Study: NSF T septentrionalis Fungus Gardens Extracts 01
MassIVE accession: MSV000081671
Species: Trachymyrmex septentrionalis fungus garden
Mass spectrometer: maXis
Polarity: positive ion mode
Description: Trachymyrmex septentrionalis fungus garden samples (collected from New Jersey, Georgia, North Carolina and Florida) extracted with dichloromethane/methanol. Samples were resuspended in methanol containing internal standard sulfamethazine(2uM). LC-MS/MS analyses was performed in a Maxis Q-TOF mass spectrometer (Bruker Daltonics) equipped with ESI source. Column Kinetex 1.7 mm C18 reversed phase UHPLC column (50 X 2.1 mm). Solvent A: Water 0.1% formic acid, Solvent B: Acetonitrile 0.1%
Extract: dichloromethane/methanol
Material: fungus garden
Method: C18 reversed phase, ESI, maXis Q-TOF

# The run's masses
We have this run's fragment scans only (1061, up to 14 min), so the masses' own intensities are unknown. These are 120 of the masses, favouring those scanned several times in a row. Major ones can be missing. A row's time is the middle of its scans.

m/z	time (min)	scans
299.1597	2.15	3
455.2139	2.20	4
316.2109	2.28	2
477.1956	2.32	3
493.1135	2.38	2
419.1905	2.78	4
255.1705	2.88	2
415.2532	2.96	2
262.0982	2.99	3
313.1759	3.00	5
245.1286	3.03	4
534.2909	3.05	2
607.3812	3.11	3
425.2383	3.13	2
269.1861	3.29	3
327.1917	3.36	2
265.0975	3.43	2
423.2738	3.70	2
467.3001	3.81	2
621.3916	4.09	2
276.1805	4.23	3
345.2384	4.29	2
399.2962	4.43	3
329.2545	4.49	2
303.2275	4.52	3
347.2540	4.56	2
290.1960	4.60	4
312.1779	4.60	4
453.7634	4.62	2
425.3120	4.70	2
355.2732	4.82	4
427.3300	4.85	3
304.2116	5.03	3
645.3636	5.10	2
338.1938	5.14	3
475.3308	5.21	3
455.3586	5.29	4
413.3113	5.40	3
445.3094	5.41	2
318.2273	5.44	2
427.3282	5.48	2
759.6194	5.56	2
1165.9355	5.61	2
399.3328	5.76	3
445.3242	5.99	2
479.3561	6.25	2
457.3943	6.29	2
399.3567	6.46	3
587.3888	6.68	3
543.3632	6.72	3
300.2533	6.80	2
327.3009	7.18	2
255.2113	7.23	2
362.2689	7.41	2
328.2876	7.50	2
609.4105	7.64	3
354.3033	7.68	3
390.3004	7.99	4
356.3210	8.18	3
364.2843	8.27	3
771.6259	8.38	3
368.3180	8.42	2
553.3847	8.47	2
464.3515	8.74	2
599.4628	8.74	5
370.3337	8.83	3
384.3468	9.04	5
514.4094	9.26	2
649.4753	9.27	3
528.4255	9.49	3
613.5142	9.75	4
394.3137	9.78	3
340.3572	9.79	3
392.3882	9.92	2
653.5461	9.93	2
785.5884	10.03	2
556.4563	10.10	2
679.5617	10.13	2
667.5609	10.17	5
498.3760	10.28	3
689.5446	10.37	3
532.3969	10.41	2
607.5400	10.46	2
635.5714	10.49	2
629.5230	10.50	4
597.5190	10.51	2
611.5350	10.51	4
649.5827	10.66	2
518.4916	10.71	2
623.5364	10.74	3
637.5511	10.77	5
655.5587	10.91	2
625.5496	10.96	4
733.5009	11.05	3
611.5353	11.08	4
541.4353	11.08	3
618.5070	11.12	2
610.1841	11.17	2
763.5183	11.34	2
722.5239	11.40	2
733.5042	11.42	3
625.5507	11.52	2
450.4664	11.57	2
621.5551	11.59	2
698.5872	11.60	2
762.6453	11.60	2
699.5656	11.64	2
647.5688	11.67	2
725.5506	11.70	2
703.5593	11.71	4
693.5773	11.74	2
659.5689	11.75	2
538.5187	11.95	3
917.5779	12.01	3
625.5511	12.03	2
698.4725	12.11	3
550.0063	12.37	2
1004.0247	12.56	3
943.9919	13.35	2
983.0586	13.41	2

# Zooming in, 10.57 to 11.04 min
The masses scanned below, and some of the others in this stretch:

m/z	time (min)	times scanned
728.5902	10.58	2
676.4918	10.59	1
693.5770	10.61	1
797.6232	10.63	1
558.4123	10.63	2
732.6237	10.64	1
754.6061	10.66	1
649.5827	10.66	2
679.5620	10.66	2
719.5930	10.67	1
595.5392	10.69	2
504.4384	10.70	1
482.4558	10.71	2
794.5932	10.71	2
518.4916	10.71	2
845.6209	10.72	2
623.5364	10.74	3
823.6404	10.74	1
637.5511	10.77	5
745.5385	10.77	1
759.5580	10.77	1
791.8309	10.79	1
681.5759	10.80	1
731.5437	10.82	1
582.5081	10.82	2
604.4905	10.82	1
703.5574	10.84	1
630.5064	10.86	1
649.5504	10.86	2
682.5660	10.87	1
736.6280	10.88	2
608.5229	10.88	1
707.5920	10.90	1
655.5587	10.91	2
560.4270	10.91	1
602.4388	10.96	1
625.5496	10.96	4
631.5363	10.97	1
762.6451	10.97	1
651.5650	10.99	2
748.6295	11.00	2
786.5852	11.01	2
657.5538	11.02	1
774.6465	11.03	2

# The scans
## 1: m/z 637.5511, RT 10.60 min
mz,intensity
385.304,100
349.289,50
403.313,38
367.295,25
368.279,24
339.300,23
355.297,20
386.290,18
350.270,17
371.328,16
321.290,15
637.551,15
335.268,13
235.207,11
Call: Ion formula probably C38H73N2O5+.
Fragment ions:
321.290 = C20H37N2O+
335.268 = C20H35N2O2+
339.300 = C20H39N2O2+
349.289 = C26H37+
350.270 = C21H36NO3+
355.297 = C20H39N2O3+
367.295 = C21H39N2O3+
368.279 = C21H38NO4+
371.328 = C21H43N2O3+
385.304 = C21H41N2O4+
386.290 = C21H40NO5+
637.551 = precursor

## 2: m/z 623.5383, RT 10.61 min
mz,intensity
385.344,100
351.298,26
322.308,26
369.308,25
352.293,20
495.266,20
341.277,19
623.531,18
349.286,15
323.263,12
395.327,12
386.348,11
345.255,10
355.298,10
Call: Ion formula probably C37H71N2O5+. This scan alone may not settle the call.

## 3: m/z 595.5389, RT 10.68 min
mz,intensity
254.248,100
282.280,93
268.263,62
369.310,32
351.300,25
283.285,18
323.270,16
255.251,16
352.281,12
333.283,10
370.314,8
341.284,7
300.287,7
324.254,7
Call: A weak lead: Cer 36:3;O3, C36H67NO4, [M+NH4]+. This scan alone may not settle the call.
Fragment ions:
254.248 = C16H32NO+
268.263 = C17H34NO+
282.280 = C18H36NO+
323.270 = C19H35N2O2+
324.254 = C19H34NO3+
351.300 = C21H39N2O2+
369.310 = C21H41N2O3+

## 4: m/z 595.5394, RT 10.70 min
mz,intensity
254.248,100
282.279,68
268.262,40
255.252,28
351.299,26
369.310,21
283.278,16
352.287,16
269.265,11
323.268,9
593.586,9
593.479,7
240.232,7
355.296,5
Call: A weak lead: Cer 36:3;O3, C36H67NO4, [M+NH4]+. This scan alone may not settle the call.
Fragment ions:
240.232 = C15H30NO+
254.248 = C16H32NO+
268.262 = C17H34NO+
282.279 = C18H36NO+
323.268 = C19H35N2O2+
351.299 = C21H39N2O2+
355.296 = C20H39N2O3+
369.310 = C21H41N2O3+

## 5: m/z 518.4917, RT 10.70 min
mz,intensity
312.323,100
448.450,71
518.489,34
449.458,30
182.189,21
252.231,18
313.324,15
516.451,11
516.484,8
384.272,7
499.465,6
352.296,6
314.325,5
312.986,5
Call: Ion formula probably C34H64NO2+. This scan alone may not settle the call.

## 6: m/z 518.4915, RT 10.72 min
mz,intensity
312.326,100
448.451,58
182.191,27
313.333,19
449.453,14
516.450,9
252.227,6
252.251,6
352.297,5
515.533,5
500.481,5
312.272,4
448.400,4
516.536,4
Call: Ion formula probably C34H64NO2+. This scan alone may not settle the call.
Fragment ions:
182.191 = C12H24N+
312.326 = C20H42NO+
448.451 = C30H58NO+
500.481 = C34H62NO+

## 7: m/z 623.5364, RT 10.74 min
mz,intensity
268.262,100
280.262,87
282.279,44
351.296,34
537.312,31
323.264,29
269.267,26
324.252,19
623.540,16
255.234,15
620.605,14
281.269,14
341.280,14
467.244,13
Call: The ion is C37H71N2O5+. This scan alone may not settle the call.

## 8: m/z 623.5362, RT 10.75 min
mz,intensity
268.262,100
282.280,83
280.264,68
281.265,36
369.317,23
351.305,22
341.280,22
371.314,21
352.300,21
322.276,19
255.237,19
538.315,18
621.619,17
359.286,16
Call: The ion is C37H71N2O5+. This scan alone may not settle the call.

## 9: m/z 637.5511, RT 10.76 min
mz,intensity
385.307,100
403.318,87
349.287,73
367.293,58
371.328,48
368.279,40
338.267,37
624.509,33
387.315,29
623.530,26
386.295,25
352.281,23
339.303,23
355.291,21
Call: Ion formula probably C38H73N2O5+. This scan alone may not settle the call.

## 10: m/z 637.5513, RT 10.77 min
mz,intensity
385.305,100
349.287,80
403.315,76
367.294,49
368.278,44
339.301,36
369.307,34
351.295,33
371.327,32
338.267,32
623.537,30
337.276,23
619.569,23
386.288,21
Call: Ion formula probably C38H73N2O5+.
Fragment ions:
337.276 = C24H35N+•
339.301 = C20H39N2O2+
349.287 = C26H37+
367.294 = C21H39N2O3+
368.278 = C21H38NO4+
371.327 = C21H43N2O3+
385.305 = C21H41N2O4+
386.288 = C21H40NO5+
403.315 = C21H43N2O5+
623.537 = C37H71N2O5+

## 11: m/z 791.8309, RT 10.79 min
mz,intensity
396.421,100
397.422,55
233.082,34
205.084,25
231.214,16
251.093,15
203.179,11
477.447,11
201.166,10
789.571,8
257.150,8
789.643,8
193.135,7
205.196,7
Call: Ion formula probably C52H107N2O2+. This scan alone may not settle the call.

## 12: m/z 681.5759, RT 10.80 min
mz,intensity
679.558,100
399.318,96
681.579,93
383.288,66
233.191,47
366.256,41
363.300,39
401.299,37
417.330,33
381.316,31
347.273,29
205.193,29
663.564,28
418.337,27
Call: Ion formula probably C40H77N2O6+. This scan alone may not settle the call.

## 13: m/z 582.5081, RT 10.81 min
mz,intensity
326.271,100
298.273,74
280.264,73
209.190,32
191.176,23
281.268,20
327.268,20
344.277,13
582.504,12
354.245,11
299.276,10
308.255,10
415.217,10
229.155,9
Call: Ion formula probably C35H68NO5+.

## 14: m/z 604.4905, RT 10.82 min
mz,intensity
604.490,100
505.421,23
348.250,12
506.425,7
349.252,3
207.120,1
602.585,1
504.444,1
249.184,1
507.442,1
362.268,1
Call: Ion formula probably C35H67NNaO5+. Another ion of the same compound would help confirm this.
Fragment ions:
348.250 = C19H35NNaO3+
505.421 = C30H58NaO4+
604.490 = precursor

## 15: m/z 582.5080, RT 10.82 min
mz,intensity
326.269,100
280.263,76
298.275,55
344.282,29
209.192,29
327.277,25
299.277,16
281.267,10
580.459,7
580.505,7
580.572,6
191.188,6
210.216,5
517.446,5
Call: C35H68NO5+; most likely C35H67NO5 as [M+H]+. No structure assigned.
Fragment ions:
280.263 = C18H34NO+
326.269 = C19H36NO3+

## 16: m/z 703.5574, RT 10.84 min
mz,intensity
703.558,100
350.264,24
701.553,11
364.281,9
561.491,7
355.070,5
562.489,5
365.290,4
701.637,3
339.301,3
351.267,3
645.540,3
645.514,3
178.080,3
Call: Ion formula probably C40H76N2NaO6+. Another ion of the same compound would help confirm this.

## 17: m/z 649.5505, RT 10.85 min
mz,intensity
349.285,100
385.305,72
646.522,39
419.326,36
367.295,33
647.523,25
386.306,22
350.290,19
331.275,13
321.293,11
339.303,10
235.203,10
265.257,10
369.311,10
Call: C39H73N2O5+; most likely C39H72N2O5 as [M+H]+. No structure assigned.
Fragment ions:
331.275 = C21H35N2O+
339.303 = C25H39+
349.285 = C21H37N2O2+
367.295 = C21H39N2O3+
369.311 = C21H41N2O3+
385.305 = C21H41N2O4+
419.326 = C25H43N2O3+

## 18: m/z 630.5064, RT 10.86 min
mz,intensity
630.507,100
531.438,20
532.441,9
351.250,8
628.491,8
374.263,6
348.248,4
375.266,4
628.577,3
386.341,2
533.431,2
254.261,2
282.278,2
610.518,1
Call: Ion formula probably C37H69NNaO5+.

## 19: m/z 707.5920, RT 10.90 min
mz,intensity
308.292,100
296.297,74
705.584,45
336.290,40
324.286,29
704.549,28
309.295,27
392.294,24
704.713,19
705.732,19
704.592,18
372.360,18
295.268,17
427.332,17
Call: Ion formula probably C42H79N2O6+.

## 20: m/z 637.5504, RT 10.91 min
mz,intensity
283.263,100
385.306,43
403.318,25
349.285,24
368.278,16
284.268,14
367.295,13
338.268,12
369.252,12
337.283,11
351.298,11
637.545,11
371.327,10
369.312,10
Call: Ion formula probably C38H73N2O5+. This scan alone may not settle the call.
Fragment ions:
283.263 = C18H35O2+
338.268 = C20H36NO3+
349.285 = C21H37N2O2+
367.295 = C21H39N2O3+
368.278 = C21H38NO4+
369.252 = C20H35NO5+•
369.312 = C21H41N2O3+
371.327 = C21H43N2O3+
385.306 = C21H41N2O4+
403.318 = C21H43N2O5+
637.545 = precursor

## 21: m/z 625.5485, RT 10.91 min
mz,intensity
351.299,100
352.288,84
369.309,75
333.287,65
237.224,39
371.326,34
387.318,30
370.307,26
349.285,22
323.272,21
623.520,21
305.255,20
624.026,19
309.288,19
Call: The ion is C37H73N2O5+. This scan alone may not settle the call.

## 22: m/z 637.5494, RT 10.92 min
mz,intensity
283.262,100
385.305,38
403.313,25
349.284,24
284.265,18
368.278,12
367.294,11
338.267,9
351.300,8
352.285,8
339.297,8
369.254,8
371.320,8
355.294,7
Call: Ion formula probably C38H73N2O5+. This scan alone may not settle the call.
Fragment ions:
283.262 = C18H35O2+
338.267 = C20H36NO3+
349.284 = C21H37N2O2+
351.300 = C21H39N2O2+
352.285 = C21H38NO3+
355.294 = C20H39N2O3+
367.294 = C21H39N2O3+
368.278 = C21H38NO4+
385.305 = C21H41N2O4+

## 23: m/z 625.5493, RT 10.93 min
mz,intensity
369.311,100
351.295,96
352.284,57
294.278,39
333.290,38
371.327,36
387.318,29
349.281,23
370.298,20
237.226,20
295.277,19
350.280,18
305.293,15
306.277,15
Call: Ion formula probably C37H73N2O5+.
Fragment ions:
294.278 = C19H36NO+
333.290 = C21H37N2O+
350.280 = C22H38O3+•
352.284 = C21H38NO3+
369.311 = C21H41N2O3+
371.327 = C21H43N2O3+
Ranked candidates for C37H72N2O5 [M+H]+:
0.19 CCCCCCCCCCCCCCCC(=O)OC(CCCCCCCCCCCCC)CC(=O)NC(CCCN)C(=O)O
0.08 CCCCCCCCCCCCCCCC(=O)OC(CCCCCCCC)CCCCCCC(=O)NC(CCCN)C(=O)O
0.73 none of these

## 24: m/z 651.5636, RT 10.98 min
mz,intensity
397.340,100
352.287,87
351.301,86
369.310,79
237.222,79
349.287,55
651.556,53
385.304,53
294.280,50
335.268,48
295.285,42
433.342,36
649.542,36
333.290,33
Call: Tentative formulas, best first: C39H75N2O5+, score 0.12.

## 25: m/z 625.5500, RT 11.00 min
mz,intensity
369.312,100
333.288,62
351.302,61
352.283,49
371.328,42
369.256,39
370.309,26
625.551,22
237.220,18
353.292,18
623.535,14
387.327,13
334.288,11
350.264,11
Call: C37H73N2O5+; most likely C37H72N2O5 as [M+H]+. No structure assigned. Likely class: Carboxylic acids and derivatives.
Fragment ions:
237.220 = C16H29O+
351.302 = C21H39N2O2+
352.283 = C21H38NO3+
369.312 = C21H41N2O3+
371.328 = C21H43N2O3+
625.551 = precursor
Ranked candidates for C37H72N2O5 [M+H]+:
0.13 CCCCCCCCCCCCCCCC(=O)OC(CCCCCCCCCCCCC)CC(=O)NC(CCCN)C(=O)O
0.04 CCCCCCCCCCCCCCCC(=O)OC(CCCCCCCC)CCCCCCC(=O)NC(CCCN)C(=O)O
0.83 none of these

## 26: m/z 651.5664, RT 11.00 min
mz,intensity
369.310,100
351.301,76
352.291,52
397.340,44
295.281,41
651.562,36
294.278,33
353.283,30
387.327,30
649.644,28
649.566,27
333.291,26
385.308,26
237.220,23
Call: Ion formula probably C39H75N2O5+.
Fragment ions:
237.220 = C16H29O+
294.278 = C19H36NO+
333.291 = C21H37N2O+
351.301 = C21H39N2O2+
353.283 = C25H37O+
369.310 = C21H41N2O3+
397.340 = C23H45N2O3+
651.562 = precursor

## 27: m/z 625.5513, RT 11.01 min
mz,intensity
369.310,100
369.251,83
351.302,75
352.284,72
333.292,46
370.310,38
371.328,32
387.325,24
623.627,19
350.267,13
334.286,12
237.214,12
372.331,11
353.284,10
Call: C37H73N2O5+; most likely C37H72N2O5 as [M+H]+. No structure assigned. Likely class: Carboxylic acids and derivatives.
Fragment ions:
334.286 = C22H38O2+•
352.284 = C21H38NO3+
369.251 = C20H35NO5+•
369.310 = C21H41N2O3+
371.328 = C21H43N2O3+
Ranked candidates for C37H72N2O5 [M+H]+:
0.29 CCCCCCCCCCCCCCCC(=O)OC(CCCCCCCCCCCCC)CC(=O)NC(CCCN)C(=O)O
0.14 CCCCCCCCCCCCCCCC(=O)OC(CCCCCCCC)CCCCCCC(=O)NC(CCCN)C(=O)O
0.57 none of these

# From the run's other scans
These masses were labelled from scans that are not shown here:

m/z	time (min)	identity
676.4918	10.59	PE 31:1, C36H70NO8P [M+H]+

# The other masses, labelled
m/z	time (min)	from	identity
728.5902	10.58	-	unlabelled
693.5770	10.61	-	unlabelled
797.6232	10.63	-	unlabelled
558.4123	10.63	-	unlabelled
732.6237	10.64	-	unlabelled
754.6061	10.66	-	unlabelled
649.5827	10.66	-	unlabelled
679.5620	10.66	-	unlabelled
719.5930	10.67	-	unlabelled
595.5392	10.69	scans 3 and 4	tentatively Cer 36:3;O3, C36H67NO4 [M+NH4]+
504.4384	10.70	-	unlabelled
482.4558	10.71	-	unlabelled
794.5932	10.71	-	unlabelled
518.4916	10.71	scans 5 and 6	tentatively C34H64NO2+
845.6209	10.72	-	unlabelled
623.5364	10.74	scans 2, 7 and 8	tentatively C37H71N2O5+
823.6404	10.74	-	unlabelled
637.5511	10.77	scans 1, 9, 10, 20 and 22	tentatively C38H73N2O5+
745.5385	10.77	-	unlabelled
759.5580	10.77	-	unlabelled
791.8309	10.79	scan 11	tentatively C52H107N2O2+
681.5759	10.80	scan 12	tentatively C40H77N2O6+
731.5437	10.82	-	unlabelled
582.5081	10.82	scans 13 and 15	probably C35H67NO5 [M+H]+
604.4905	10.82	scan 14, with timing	probably [M+Na]+ of the molecule that gives 582.5081 (C35H67NO5)
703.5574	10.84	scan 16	tentatively C40H76N2NaO6+
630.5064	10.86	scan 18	tentatively C37H69NNaO5+
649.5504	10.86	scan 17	probably C39H72N2O5 [M+H]+
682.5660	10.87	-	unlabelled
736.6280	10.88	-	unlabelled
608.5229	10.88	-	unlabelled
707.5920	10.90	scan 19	tentatively C42H79N2O6+
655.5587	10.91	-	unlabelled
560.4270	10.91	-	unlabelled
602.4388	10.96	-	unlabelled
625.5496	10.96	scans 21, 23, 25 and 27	probably C37H72N2O5 [M+H]+
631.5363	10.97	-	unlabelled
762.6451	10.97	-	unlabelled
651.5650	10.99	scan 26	tentatively C39H75N2O5+
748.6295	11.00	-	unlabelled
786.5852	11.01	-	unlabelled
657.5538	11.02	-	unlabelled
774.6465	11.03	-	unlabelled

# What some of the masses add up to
- At 10.82 min, 2 masses probably come from one molecule, C35H67NO5: 582.5081 [M+H]+ and 604.4905 [M+Na]+.